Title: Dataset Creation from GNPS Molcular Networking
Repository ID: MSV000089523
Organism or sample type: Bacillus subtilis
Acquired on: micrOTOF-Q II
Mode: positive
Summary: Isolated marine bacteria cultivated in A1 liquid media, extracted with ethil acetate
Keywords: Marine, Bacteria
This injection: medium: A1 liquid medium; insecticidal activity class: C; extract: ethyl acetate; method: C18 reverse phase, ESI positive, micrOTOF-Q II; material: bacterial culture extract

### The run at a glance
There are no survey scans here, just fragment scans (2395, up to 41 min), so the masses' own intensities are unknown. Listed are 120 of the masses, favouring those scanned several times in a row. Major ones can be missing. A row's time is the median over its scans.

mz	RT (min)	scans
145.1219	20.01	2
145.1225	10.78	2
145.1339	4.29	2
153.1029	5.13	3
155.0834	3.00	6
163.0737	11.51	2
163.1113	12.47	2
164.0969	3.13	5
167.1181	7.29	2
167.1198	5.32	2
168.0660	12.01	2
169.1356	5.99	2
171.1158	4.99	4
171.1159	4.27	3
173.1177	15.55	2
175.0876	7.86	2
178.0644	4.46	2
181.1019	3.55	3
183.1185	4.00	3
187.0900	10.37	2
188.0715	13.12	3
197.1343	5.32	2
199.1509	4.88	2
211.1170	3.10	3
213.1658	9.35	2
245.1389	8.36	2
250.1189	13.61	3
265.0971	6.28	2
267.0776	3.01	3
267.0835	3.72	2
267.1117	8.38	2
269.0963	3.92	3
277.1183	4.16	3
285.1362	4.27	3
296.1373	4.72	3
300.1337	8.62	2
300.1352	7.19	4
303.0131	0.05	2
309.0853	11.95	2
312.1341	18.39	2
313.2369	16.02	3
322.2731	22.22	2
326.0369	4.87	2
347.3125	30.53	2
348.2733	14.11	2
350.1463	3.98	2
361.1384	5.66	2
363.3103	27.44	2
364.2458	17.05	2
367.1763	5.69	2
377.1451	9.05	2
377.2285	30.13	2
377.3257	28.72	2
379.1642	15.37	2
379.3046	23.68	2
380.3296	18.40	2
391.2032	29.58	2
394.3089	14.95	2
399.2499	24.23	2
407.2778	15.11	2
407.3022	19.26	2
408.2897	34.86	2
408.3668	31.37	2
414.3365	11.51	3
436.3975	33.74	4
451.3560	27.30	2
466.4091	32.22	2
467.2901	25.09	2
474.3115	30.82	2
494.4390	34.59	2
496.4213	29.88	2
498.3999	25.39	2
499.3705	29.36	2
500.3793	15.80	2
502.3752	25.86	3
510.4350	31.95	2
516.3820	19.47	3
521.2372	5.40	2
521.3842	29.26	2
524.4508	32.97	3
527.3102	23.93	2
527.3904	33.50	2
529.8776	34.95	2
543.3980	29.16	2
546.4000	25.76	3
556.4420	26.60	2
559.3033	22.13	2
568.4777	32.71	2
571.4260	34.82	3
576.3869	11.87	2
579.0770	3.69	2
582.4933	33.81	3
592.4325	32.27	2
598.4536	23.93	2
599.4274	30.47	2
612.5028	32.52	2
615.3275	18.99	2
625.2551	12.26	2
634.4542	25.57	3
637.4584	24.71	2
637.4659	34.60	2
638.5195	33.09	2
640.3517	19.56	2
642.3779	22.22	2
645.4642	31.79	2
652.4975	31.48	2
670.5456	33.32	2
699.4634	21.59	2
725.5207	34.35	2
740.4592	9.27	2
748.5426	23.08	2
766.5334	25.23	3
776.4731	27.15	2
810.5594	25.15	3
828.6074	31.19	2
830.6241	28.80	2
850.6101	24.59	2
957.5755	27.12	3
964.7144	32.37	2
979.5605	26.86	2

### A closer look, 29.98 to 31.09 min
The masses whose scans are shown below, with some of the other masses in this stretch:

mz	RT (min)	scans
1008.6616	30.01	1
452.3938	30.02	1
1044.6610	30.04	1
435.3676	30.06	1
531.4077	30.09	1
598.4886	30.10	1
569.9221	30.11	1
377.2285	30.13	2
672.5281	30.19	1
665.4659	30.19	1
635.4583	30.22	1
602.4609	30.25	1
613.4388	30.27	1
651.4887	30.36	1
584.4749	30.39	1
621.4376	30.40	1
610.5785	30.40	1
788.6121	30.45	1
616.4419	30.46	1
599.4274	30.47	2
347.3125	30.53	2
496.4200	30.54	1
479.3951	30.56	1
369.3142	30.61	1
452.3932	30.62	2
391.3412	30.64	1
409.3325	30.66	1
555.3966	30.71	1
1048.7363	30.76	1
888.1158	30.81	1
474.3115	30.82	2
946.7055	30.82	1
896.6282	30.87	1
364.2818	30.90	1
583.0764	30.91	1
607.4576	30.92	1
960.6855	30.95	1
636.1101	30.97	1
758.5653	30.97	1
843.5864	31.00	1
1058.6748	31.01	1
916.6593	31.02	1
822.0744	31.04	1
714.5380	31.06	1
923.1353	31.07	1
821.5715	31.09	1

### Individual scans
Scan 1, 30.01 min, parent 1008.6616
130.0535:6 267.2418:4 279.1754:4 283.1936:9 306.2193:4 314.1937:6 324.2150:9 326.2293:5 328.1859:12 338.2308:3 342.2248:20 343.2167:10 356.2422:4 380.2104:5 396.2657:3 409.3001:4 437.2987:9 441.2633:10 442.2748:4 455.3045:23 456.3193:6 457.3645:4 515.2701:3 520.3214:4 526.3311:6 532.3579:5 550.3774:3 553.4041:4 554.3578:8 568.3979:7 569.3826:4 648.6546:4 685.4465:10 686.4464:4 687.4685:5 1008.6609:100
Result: Likely Surfactin A, CC(C)CCCCCCCC1CC(=O)NC(CCC(=O)O)C(=O)NC(CC(C)C)C(=O)NC(CC(C)C)C(=O)NC(C(C)C)C(=O)NC(CC(=O)O)C(=O)NC(CC(C)C)C(=O)NC(CC(C)C)C(=O)O1 or a close isomer (C51H89N7O13, [M+H]+). Confidence 0.75.
Assigned peaks:
- 1008.6609 C51H90N7O13+ precursor
- 283.1936 C10H27N4O5+
- 267.2418 C16H31N2O+
Ranked candidates for C51H89N7O13 [M+H]+:
- Surfactin A, CC(C)CCCCCCCC1CC(=O)NC(CCC(=O)O)C(=O)NC(CC(C)C)C(=O)NC(CC(C)C)C(=O)NC(C(C)C)C(=O)NC(CC(=O)O)C(=O)NC(CC(C)C)C(=O)NC(CC(C)C)C(=O)O1 0.43
- CCC(C)CCCCCCC1CC(=O)NC(CCC(=O)O)C(=O)NC(CC(C)C)C(=O)NC(CC(C)C)C(=O)NC(C(C)C)C(=O)NC(CC(=O)O)C(=O)NC(CC(C)C)C(=O)NC(CC(C)C)C(=O)O1 0.13
- not listed 0.44

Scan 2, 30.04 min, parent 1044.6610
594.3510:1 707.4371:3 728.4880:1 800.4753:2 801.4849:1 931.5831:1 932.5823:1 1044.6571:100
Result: [M+Na]+ of C52H91N7O13; a weak lead is Surfactin B, CC(C)CCCCCCCCC1CC(=O)NC(CCC(=O)O)C(=O)NC(CC(C)C)C(=O)NC(CC(C)C)C(=O)NC(C(C)C)C(=O)NC(CC(=O)O)C(=O)NC(CC(C)C)C(=O)NC(CC(C)C)C(=O)O1 or something close to it. This ion alone may not settle the call. Confidence 0.69.

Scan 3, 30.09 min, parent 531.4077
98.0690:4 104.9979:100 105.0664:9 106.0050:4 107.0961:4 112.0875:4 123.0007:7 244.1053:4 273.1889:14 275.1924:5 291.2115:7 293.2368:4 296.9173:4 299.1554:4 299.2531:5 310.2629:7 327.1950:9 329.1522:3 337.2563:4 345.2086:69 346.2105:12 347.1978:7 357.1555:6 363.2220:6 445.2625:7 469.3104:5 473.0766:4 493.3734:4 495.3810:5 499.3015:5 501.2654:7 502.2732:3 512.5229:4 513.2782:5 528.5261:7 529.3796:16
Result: [M+H]+ of C30H58O5S; a weak lead is CCCCCCCCCCCCOC(=O)CCSCCC(=O)OCCCCCCC(O)CCCCC or something close to it. Confidence 0.58. Likely class: Carboxylic acids and derivatives.
Assigned peaks:
- 495.3810 C30H55O3S+
- 363.2220 C18H35O5S+
- 345.2086 C18H33O4S+
- 273.1889 C15H29O2S+

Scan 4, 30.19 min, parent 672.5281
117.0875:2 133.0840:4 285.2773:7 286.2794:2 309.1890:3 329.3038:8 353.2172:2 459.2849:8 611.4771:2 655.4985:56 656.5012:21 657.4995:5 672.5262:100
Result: [M+NH4]+ of C34H70O11; a weak lead is CCCCCCCCCCCCCCOCCOCCOCCOCCOCCOCCOCCOCCOCCOCCO or something close to it. Confidence 0.53.
Assigned peaks:
- 672.5262 C34H74NO11+ precursor
- 655.4985 C34H71O11+
- 329.3038 C20H41O3+
- 309.1890 C14H29O7+
- 285.2773 C18H37O2+
- 133.0840 C6H13O3+

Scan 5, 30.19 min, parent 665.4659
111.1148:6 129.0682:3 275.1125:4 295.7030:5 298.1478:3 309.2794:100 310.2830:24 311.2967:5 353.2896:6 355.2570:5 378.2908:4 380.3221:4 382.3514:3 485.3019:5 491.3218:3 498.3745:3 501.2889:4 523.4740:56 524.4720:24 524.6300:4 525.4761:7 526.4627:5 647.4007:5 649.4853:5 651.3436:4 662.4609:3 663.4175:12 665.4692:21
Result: Ion formula probably C36H66NaO9+. This spectrum alone may not be enough to confirm it. Confidence 0.68.
Assigned peaks:
- 523.4740 C33H63O4+
- 485.3019 C24H46NaO8+
- 355.2570 C22H36NaO2+
- 309.2794 C20H37O2+
- 111.1148 C8H15+

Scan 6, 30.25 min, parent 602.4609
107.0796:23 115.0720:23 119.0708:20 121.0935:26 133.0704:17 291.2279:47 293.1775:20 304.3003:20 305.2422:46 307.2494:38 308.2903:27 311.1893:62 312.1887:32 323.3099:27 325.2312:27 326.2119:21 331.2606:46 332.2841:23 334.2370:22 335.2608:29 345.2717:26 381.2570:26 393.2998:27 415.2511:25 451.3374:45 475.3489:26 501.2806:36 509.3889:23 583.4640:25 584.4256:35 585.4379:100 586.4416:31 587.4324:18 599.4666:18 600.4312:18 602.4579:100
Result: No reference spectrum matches. Candidate ion formulas, none certain: C34H60N5O4+, score 0.08. Fragments with one fitting formula: 107.0796 C3H11N2O2+.

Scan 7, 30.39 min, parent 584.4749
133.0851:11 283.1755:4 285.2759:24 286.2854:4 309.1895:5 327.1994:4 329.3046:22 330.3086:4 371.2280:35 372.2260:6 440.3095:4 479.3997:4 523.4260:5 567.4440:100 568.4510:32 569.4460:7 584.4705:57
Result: [M+NH4]+ of C30H62O9; a weak lead is CCCCCCCCCCCCCCOCCOCCOCCOCCOCCOCCOCCOCCO or something close to it. Confidence 0.56.
Assigned peaks:
- 584.4705 C30H66NO9+ precursor
- 567.4440 C30H63O9+
- 371.2280 C16H35O9+
- 327.1994 C14H31O8+
- 309.1895 C14H29O7+
- 285.2759 C18H37O2+
- 283.1755 C12H27O7+
- 133.0851 C6H13O3+

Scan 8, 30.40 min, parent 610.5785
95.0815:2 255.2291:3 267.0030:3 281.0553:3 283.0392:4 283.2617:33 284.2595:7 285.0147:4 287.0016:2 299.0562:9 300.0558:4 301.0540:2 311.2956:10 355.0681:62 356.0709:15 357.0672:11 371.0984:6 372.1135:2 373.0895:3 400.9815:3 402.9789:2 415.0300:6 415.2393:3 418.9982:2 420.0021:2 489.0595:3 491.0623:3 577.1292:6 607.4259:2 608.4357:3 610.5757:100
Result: Ion formula probably C38H76NO4+.

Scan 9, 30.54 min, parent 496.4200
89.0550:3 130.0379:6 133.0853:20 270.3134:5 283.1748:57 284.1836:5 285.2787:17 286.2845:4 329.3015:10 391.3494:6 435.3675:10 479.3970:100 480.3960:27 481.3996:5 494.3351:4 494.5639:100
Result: C26H58NO7+; most likely C26H54O7 as [M+NH4]+. No structure assigned. Confidence 0.74. Likely class: Organooxygen compounds.
Assigned peaks:
- 479.3970 C26H55O7+
- 435.3675 C24H51O6+
- 283.1748 C12H27O7+
- 270.3134 C18H40N+
Ranked candidates for C26H54O7 [M+NH4]+:
- 3,6,9,12,15,18-Hexaoxadotriacontan-1-ol, CCCCCCCCCCCCCCOCCOCCOCCOCCOCCOCCO 0.48
- not listed 0.52

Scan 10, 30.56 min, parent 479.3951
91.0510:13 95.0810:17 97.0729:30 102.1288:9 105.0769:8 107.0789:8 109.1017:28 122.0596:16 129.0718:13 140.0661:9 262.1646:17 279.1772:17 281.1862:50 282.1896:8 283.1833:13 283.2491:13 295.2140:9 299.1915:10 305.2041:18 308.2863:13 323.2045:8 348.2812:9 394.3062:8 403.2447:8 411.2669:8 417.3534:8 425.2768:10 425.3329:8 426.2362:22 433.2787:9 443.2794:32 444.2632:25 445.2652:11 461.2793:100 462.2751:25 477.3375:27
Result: Appears at about the same time as scan 9, and the two masses fit one molecule, C26H54O7, as [M+NH4]+ there and [M+H]+ here. The ion is then C26H55O7+.

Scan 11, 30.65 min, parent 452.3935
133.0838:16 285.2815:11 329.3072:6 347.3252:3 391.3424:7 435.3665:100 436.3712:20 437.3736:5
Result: [M+NH4]+ of C24H50O6; a weak lead is CCCCCCCCCCCCCCOCCOCCOCCOCCOCCO or something close to it. Confidence 0.64.
Assigned peaks:
- 435.3665 C24H51O6+
- 391.3424 C22H47O5+

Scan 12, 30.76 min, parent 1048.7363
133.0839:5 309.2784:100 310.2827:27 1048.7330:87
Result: Ion formula probably C52H106NO19+. Confidence 0.50.
Assigned peaks:
- 1048.7330 C52H106NO19+ precursor
- 309.2784 C20H37O2+
- 133.0839 C6H13O3+
Ranked candidates for C52H102O19 [M+NH4]+:
- CCCCCCCCC=CCCCCCCCC(=O)OCCOCCOCCOCCOCCOCCOCCOCCOCCOCCOCCOCCOCCOCCOCCOCCOCCO (in silico) 0.20
- not listed 0.80

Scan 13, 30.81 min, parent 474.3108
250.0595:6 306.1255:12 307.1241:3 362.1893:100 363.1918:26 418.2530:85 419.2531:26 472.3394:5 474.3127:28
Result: Ion formula probably C28H45NO3P+. Confidence 0.53.
Assigned peaks:
- 474.3127 C28H45NO3P+ precursor
- 418.2530 C24H37NO3P+
- 362.1893 C20H29NO3P+
- 306.1255 C16H21NO3P+
- 250.0595 C12H13NO3P+
Ranked candidates for C28H44NO3P [M+H]+:
- CC(C)(C)c1ccc(OP(N)(=O)Oc2ccc(C(C)(C)C)cc2C(C)(C)C)c(C(C)(C)C)c1 (in silico) 0.13
- not listed 0.87

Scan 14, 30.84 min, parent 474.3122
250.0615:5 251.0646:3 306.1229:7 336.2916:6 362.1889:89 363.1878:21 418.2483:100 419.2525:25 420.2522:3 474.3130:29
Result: Ion formula probably C28H45NO3P+. Confidence 0.53.
Assigned peaks:
- 474.3130 C28H45NO3P+ precursor
- 418.2483 C24H37NO3P+
- 362.1889 C20H29NO3P+
- 306.1229 C16H21NO3P+
Ranked candidates for C28H44NO3P [M+H]+:
- CC(C)(C)c1ccc(OP(N)(=O)Oc2ccc(C(C)(C)C)cc2C(C)(C)C)c(C(C)(C)C)c1 (in silico) 0.13
- not listed 0.87

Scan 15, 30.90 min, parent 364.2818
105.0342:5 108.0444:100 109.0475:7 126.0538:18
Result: C22H38NO3+; most likely C22H37NO3 as [M+H]+. No structure assigned. Confidence 0.95.
Assigned peaks:
- 126.0538 C6H8NO2+
- 108.0444 C6H6NO+
- 105.0342 C7H5O+

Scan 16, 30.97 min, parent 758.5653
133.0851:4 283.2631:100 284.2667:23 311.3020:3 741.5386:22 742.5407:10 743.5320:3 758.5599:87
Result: [M+NH4]+ of C38H76O13; a weak lead is CCCCCCCCCCCCCCCC(=O)OCCOCCOCCOCCOCCOCCOCCOCCOCCOCCOCCO or something close to it. Confidence 0.66.
Assigned peaks:
- 758.5599 C38H80NO13+ precursor
- 741.5386 C38H77O13+
- 283.2631 C18H35O2+
- 133.0851 C6H13O3+

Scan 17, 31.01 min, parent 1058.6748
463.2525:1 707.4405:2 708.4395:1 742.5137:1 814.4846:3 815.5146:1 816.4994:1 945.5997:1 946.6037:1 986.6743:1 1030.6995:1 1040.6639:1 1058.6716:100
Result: Likely Surfactin C, CC(C)CCCCCCCCCC1CC(O)=NC(CCC(=O)O)C(O)=NC(CC(C)C)C(O)=NC(CC(C)C)C(O)=NC(C(C)C)C(O)=NC(CC(=O)O)C(O)=NC(CC(C)C)C(O)=NC(CC(C)C)C(=O)O1 or a close isomer (C53H93N7O13, [M+Na]+). Confidence 0.85.
Assigned peaks:
- 1058.6716 C53H93N7NaO13+ precursor
- 1040.6639 C53H91N7NaO12+
Ranked candidates for C53H93N7O13 [M+Na]+:
- Surfactin C, CC(C)CCCCCCCCCC1CC(O)=NC(CCC(=O)O)C(O)=NC(CC(C)C)C(O)=NC(CC(C)C)C(O)=NC(C(C)C)C(O)=NC(CC(=O)O)C(O)=NC(CC(C)C)C(O)=NC(CC(C)C)C(=O)O1 0.48
- CCCCCCCCCCCCC1CC(=O)NC(CCC(=O)O)C(=O)NC(CC(C)C)C(=O)NC(CC(C)C)C(=O)NC(C(C)C)C(=O)NC(CC(=O)O)C(=O)NC(CC(C)C)C(=O)NC(CC(C)C)C(=O)O1 0.04
- Anteiso-C15 Ile2,7 surfactin, CCC(C)CCCCCCCCC1CC(=O)NC(CCC(=O)O)C(=O)NC(C(C)CC)C(=O)NC(CC(C)C)C(=O)NC(C(C)C)C(=O)NC(CC(=O)O)C(=O)NC(CC(C)C)C(=O)NC(C(C)CC)C(=O)O1 0.03
- not listed 0.45

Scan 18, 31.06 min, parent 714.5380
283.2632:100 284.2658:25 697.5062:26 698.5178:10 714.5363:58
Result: Likely CCCCCCCCCCCCCCCC(=O)OCCOCCOCCOCCOCCOCCOCCOCCOCCOCCO or a close isomer (C36H72O12, [M+NH4]+). Confidence 0.70. Likely class: Fatty Acyls.
Assigned peaks:
- 714.5363 C36H76NO12+ precursor
- 697.5062 C36H73O12+
- 283.2632 C18H35O2+

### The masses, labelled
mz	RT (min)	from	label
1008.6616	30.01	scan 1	likely Surfactin A or an isomer, C51H89N7O13 [M+H]+
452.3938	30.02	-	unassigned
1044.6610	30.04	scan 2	tentatively Surfactin B or an isomer, C52H91N7O13 [M+Na]+
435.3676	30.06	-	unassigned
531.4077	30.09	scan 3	tentatively CCCCCCCCCCCCOC(=O)CCSCCC(=O)OCCCCCCC(O)CCCCC or an isomer, C30H58O5S [M+H]+, usually a lab contaminant
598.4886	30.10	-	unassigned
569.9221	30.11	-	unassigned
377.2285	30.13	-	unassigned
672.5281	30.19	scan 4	tentatively CCCCCCCCCCCCCCOCCOCCOCCOCCOCCOCCOCCOCCOCCOCCO or an isomer, C34H70O11 [M+NH4]+, usually a lab contaminant
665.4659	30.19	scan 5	tentatively C36H66NaO9+
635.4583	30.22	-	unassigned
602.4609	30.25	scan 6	unassigned
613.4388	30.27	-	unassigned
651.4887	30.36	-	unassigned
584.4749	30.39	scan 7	tentatively CCCCCCCCCCCCCCOCCOCCOCCOCCOCCOCCOCCOCCO or an isomer, C30H62O9 [M+NH4]+, usually a lab contaminant
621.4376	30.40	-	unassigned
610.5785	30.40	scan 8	tentatively C38H76NO4+
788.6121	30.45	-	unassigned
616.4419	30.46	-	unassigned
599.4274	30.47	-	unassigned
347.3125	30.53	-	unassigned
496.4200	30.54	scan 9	probably C26H54O7 [M+NH4]+
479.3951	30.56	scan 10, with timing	probably [M+H]+ of the molecule that gives 496.4200 (C26H54O7)
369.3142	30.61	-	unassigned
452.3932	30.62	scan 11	tentatively CCCCCCCCCCCCCCOCCOCCOCCOCCOCCO or an isomer, C24H50O6 [M+NH4]+, usually a lab contaminant
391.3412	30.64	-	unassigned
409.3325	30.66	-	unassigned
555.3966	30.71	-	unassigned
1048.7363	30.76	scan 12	tentatively C52H106NO19+
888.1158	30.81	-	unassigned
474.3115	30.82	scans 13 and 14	tentatively C28H45NO3P+
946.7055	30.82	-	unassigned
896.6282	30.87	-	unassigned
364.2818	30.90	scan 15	probably C22H37NO3 [M+H]+
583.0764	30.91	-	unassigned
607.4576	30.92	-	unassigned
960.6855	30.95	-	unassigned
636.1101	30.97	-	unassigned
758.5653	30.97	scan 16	tentatively CCCCCCCCCCCCCCCC(=O)OCCOCCOCCOCCOCCOCCOCCOCCOCCOCCOCCO or an isomer, C38H76O13 [M+NH4]+, usually a lab contaminant
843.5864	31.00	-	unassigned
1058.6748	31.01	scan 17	likely Surfactin C or an isomer, C53H93N7O13 [M+Na]+
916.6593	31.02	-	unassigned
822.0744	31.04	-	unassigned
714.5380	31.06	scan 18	likely CCCCCCCCCCCCCCCC(=O)OCCOCCOCCOCCOCCOCCOCCOCCOCCOCCO or an isomer, C36H72O12 [M+NH4]+, usually a lab contaminant
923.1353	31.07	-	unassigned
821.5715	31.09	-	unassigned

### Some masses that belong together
- At 30.54 min, 2 masses probably come from one molecule, C26H54O7: 496.4200 [M+NH4]+ and 479.3951 [M+H]+.